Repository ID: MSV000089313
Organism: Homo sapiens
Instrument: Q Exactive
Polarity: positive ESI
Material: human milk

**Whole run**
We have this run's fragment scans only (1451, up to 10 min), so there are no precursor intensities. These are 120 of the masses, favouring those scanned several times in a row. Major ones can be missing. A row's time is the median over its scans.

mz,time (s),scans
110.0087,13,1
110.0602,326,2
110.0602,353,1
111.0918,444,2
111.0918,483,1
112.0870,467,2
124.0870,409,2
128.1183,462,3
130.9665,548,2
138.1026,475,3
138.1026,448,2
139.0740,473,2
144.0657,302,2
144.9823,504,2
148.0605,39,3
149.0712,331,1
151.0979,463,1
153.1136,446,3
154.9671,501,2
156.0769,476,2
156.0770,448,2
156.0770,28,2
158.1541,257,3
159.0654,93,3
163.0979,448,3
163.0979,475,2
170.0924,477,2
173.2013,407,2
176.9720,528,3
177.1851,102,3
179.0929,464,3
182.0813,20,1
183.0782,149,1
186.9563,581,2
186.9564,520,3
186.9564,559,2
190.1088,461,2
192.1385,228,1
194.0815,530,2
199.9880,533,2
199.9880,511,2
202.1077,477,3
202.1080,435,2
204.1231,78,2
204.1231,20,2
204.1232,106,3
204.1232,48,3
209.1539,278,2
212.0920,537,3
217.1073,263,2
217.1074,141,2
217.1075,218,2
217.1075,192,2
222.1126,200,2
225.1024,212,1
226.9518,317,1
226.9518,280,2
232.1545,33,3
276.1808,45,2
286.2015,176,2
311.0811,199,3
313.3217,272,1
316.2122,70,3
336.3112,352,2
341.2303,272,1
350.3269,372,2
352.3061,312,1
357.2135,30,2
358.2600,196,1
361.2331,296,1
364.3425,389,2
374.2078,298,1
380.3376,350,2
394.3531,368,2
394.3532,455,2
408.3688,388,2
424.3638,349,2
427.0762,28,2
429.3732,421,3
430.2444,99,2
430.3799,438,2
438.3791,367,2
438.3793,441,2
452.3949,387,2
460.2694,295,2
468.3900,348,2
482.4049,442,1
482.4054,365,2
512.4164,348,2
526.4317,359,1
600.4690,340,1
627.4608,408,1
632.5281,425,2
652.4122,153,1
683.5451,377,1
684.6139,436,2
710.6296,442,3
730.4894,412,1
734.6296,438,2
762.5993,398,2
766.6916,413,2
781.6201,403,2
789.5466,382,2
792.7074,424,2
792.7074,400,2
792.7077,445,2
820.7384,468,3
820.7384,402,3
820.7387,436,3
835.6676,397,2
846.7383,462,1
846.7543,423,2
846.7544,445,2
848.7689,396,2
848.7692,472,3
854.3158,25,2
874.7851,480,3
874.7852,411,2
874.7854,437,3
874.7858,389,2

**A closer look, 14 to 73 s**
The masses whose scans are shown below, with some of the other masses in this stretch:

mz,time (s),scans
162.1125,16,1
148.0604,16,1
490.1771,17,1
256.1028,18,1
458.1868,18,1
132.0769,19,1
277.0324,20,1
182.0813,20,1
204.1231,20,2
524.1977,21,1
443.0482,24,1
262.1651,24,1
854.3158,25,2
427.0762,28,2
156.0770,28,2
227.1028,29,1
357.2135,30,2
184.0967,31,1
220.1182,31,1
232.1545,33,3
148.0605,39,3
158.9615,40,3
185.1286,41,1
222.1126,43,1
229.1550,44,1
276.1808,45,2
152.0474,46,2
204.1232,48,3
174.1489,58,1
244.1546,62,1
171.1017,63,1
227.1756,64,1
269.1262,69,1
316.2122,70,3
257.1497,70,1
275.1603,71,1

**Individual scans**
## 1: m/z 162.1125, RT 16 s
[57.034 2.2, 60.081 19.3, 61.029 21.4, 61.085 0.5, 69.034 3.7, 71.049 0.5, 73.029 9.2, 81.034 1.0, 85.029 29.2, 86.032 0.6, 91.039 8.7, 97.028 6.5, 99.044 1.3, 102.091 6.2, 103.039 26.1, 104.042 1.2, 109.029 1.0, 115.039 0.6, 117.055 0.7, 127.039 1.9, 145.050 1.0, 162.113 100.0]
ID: Composition C7H16NO3+; not identified further.
Fragment ions:
57.034 C3H5O+
60.081 C3H10N+
61.029 C2H5O2+
69.034 C4H5O+
73.029 C3H5O2+ (C4H11NO lost)
85.029 C4H5O2+
91.039 C3H7O3+ (C4H9N lost)
99.044 C5H7O2+
102.091 C5H12NO+ (C2H4O2 lost)
103.039 C4H7O3+ (C3H9N lost)
162.113 C7H16NO3+ (precursor)

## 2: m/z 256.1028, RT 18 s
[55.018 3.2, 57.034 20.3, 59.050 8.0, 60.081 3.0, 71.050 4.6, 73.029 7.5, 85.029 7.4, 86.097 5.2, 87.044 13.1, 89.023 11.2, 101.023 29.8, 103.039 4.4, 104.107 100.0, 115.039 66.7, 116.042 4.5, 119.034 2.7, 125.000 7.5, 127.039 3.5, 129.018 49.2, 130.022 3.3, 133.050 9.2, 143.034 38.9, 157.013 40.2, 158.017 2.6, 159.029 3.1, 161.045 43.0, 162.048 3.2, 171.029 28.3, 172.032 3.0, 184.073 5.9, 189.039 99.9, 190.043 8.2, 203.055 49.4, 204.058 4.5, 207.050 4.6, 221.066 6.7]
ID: Composition C8H18NO8+; not identified further.
Fragment ions:
57.034 C3H5O+
59.050 C3H7O+
71.050 C4H7O+
73.029 C3H5O2+
85.029 C4H5O2+
87.044 C4H7O2+
89.023 C3H5O3+
101.023 C4H5O3+
103.039 C4H7O3+
115.039 C5H7O3+
129.018 C5H5O4+
133.050 C5H9O4+
143.034 C6H7O4+
157.013 C6H5O5+
161.045 C6H9O5+
171.029 C7H7O5+
189.039 C7H9O6+
203.055 C8H11O6+ (2 H2O + NH3 lost)
207.050 C7H11O7+
221.066 C8H13O7+ (H2O + NH3 lost)

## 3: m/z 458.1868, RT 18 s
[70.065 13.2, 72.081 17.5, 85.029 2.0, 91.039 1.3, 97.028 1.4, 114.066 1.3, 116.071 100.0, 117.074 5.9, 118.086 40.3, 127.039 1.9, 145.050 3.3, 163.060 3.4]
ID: Fragments with one fitting formula: 118.086 C5H12NO2+, 116.071 C5H10NO2+, 72.081 C4H10N+, 70.065 C4H8N+. Ranked ion formulas (unconfirmed): C17H32NO13+, score 0.84. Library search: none.

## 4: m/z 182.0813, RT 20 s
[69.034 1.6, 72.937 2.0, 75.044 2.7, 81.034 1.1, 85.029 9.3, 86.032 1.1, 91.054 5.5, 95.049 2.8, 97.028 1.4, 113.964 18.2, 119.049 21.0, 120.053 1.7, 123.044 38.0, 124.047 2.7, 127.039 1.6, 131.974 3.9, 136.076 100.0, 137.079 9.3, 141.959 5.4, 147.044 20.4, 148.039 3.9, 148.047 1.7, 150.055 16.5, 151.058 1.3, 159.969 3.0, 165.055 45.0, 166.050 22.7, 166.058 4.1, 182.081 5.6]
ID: Level 3: C9H11NO3 | [M+H]+ | Tyrosine or isomer | NC(Cc1ccc(O)cc1)C(=O)O.
Fragment ions:
91.054 C7H7+ (C2H5NO3 lost)
95.049 C6H7O+ (C3H5NO2 lost)
119.049 C8H7O+ (CH5NO2 lost)
123.044 C7H7O2+ (C2H5NO lost)
136.076 C8H10NO+ (CH2O2 lost)
147.044 C9H7O2+ (H2O + NH3 lost)
165.055 C9H9O3+ (NH3 lost)
182.081 C9H12NO3+ (precursor)

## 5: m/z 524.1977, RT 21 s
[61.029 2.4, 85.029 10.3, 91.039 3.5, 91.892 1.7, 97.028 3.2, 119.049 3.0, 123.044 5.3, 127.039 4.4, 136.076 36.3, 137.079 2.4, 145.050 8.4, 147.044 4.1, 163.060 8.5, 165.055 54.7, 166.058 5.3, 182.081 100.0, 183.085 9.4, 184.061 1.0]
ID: The ion is best explained as C21H34NO14+.
Fragment ions:
85.029 C4H5O2+
123.044 C7H7O2+
127.039 C6H7O3+
145.050 C6H9O4+
147.044 C9H7O2+
163.060 C6H11O5+
165.055 C9H9O3+
182.081 C9H12NO3+

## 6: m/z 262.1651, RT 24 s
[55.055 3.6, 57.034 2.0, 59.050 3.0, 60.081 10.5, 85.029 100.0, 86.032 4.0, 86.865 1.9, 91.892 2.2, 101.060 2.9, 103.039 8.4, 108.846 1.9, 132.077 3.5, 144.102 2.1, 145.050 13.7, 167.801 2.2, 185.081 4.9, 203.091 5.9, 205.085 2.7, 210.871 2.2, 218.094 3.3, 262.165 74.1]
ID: Level 3: CAR 5:0;O | C12H23NO5 | [M+H]+.
Fragment ions:
60.081 C3H10N+
85.029 C4H5O2+
103.039 C4H7O3+
145.050 C6H9O4+
185.081 C9H13O4+
203.091 C9H15O5+ (C3H9N lost)
262.165 C12H24NO5+ (precursor)

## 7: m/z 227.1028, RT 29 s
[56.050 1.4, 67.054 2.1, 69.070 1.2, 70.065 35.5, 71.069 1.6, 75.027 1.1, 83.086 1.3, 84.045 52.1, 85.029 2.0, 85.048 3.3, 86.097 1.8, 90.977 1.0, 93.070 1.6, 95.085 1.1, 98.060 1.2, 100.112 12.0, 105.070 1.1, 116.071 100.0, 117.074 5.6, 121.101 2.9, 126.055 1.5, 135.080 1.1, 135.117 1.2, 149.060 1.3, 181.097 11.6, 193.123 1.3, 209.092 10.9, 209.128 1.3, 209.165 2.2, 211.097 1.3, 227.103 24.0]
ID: [M+H]+ of PyroGlu-Pro (C10H14N2O4); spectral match. O=C1CCC(C(=O)N2CCCC2C(=O)O)N1 No standard was run, so an isomer is possible. Belongs to Organic acids and derivatives / Carboxylic acids and derivatives.
Fragment ions:
56.050 C3H6N+
70.065 C4H8N+ pyrrolinium (proline/pyrrolidine immonium)
84.045 C4H6NO+ (*C1CCC(=O)N1)
86.097 C5H12N+
98.060 C5H8NO+
116.071 C5H10NO2+
126.055 C6H8NO2+
181.097 C9H13N2O2+ (CH2O2 lost)
209.092 C10H13N2O3+ (H2O lost)
227.103 C10H15N2O4+ (precursor)

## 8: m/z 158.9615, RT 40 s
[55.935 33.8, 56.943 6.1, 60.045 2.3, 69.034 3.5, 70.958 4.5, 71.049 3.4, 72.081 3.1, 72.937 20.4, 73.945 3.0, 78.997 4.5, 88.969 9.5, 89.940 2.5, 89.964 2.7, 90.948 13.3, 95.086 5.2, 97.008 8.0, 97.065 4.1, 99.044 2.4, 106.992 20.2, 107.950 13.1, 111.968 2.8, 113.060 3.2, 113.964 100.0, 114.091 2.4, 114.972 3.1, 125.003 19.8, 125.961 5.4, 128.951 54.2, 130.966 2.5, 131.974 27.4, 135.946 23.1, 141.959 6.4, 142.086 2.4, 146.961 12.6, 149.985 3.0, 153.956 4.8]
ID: Likely salt cluster ion.

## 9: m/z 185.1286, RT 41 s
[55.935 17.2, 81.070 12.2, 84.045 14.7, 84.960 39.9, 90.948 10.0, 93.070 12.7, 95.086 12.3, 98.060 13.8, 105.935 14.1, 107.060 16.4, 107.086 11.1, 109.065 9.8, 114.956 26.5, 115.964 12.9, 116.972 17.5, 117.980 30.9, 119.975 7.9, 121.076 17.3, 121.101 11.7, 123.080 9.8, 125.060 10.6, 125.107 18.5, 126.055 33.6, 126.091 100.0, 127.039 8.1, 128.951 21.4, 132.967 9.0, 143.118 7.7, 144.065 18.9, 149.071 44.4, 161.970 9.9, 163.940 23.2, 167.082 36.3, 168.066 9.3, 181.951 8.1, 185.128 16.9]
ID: Ion C9H17N2O2+, likely [M+H]+ of C9H16N2O2; structure open.

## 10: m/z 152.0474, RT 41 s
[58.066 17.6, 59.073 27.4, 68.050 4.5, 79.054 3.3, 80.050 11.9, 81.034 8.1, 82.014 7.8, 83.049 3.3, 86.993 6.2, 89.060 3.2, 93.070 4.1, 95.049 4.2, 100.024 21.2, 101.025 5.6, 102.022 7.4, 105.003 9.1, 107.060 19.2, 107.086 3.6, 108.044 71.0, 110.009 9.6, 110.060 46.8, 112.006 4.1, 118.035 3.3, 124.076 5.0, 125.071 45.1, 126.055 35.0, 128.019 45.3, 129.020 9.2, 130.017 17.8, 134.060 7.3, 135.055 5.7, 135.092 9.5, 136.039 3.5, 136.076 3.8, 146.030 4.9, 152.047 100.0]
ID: Ion formula probably C6H11KNO+. Another ion of the same compound would help confirm this.

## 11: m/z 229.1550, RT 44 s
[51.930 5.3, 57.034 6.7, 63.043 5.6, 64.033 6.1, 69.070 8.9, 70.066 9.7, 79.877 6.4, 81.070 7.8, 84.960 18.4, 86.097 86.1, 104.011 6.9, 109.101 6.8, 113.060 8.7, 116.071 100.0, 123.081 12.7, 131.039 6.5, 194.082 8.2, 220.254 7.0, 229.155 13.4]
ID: Ion C11H21N2O3+, likely [M+H]+ of C11H20N2O3; structure open. Likely class: Carboxylic acids and derivatives.
Candidates for C11H20N2O3 [M+H]+, with the chance of each:
H-Ile-Pro-OH, CCC(C)C(N)C(=O)N1CCCC1C(=O)O: 31%
Leucylproline, CC(C)CC(N)C(=O)N1CCCC1C(=O)O: 9%
CC(C)(C)C(N)C(=O)N1CCCC1C(=O)O: 4%
other: 56%
Fragment ions:
57.034 C3H5O+
63.043 C2H7O2+
69.070 C5H9+
70.066 C4H8N+
81.070 C6H9+
86.097 C5H12N+
109.101 C8H13+
113.060 C6H9O2+
116.071 C5H10NO2+
123.081 C8H11O+
229.155 C11H21N2O3+ (precursor)

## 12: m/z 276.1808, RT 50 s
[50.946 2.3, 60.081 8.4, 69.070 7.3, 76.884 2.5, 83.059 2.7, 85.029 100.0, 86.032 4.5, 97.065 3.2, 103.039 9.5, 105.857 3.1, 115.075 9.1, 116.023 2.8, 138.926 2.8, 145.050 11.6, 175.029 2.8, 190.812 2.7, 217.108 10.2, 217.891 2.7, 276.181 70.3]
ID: Fragments are those of a acylcarnitine. Mass fits CAR 6:0;O, C13H25NO5, as [M+H]+.
Fragment ions:
60.081 C3H10N+
69.070 C5H9+
85.029 C4H5O2+
103.039 C4H7O3+
115.075 C6H11O2+
145.050 C6H9O4+
217.108 C10H17O5+ (C3H9N lost)
276.181 C13H26NO5+ (precursor)

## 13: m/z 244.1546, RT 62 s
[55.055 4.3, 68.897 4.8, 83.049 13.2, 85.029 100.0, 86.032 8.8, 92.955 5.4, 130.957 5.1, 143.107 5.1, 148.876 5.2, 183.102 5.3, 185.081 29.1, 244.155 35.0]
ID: Composition C12H22NO4+; not identified further.
Fragment ions:
55.055 C4H7+
83.049 C5H7O+
85.029 C4H5O2+
143.107 C8H15O2+
183.102 C10H15O3+ (C2H7NO lost)
185.081 C9H13O4+ (C3H9N lost)
244.155 C12H22NO4+ (precursor)

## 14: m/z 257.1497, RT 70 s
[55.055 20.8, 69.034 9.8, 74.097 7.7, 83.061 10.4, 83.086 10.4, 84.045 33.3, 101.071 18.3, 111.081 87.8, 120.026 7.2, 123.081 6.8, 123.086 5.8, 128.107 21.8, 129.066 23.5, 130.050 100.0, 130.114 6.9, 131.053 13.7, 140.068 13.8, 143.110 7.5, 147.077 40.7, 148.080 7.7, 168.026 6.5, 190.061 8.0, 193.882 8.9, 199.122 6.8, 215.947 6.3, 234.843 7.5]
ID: Composition C12H21N2O4+; not identified further. Likely class: Carboxylic acids and derivatives.
Fragment ions:
55.055 C4H7+
69.034 C4H5O+
74.097 C4H12N+
83.061 C4H7N2+
83.086 C6H11+
84.045 C4H6NO+
101.071 C4H9N2O+
111.081 C7H11O+
123.081 C8H11O+
128.107 C7H14NO+
129.066 C5H9N2O2+
130.050 C5H8NO3+
147.077 C5H11N2O3+

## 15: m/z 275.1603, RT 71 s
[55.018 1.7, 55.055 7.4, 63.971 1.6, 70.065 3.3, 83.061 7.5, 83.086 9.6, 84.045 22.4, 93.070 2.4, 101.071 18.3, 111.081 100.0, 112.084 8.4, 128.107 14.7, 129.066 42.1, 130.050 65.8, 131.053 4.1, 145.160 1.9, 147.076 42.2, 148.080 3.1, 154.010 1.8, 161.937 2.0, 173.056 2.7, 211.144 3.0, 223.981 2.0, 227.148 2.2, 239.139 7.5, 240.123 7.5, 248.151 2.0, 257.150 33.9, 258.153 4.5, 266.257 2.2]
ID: Ion C12H23N2O5+, likely [M+H]+ of C12H22N2O5; structure open. Likely class: Carboxylic acids and derivatives.
Fragment ions:
55.055 C4H7+
83.061 C4H7N2+
83.086 C6H11+
84.045 C4H6NO+
101.071 C4H9N2O+
111.081 C7H11O+
128.107 C7H14NO+
129.066 C5H9N2O2+
130.050 C5H8NO3+
147.076 C5H11N2O3+
239.139 C12H19N2O3+ (2 H2O lost)
240.123 C12H18NO4+ (H2O + NH3 lost)
257.150 C12H21N2O4+ (H2O lost)

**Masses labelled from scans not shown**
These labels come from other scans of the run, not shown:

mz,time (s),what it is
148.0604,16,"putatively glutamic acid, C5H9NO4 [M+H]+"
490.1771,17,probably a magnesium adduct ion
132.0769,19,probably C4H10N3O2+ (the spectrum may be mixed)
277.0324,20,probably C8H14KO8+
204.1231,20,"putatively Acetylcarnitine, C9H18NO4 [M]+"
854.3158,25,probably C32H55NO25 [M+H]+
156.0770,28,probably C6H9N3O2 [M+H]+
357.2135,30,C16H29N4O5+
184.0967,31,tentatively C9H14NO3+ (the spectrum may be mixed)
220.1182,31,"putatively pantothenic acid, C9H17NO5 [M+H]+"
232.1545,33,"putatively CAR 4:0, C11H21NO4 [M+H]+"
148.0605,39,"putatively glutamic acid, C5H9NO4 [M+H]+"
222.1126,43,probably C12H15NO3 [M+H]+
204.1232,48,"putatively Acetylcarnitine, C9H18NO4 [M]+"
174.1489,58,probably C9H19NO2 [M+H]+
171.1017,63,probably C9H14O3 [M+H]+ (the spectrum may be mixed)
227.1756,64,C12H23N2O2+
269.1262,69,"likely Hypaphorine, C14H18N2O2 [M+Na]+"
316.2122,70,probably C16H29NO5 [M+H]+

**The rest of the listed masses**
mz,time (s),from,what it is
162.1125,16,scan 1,C7H16NO3+
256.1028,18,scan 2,C8H18NO8+
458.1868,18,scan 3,not assigned
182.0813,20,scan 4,"tentatively Tyrosine or an isomer, C9H11NO3 [M+H]+"
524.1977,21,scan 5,C21H34NO14+
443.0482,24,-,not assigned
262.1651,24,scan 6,"CAR 5:0;O, C12H23NO5 [M+H]+"
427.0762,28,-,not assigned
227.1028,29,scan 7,"putatively PyroGlu-Pro, C10H14N2O4 [M+H]+"
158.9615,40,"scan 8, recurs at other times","probably a salt cluster ion (perhaps background, or a peak's tail)"
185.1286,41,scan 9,probably C9H16N2O2 [M+H]+
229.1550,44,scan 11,probably C11H20N2O3 [M+H]+
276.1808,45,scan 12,"CAR 6:0;O, C13H25NO5 [M+H]+"
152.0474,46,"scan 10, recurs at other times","tentatively C6H11KNO+ (perhaps background, or a peak's tail)"
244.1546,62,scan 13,C12H22NO4+
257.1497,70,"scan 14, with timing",probably [M+H-H2O]+ of the molecule that gives 275.1603 (C12H22N2O5)
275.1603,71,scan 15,probably C12H22N2O5 [M+H]+

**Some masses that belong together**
- At 71 s, 2 masses probably come from one molecule, C12H22N2O5: 275.1603 [M+H]+ and 257.1497 [M+H-H2O]+.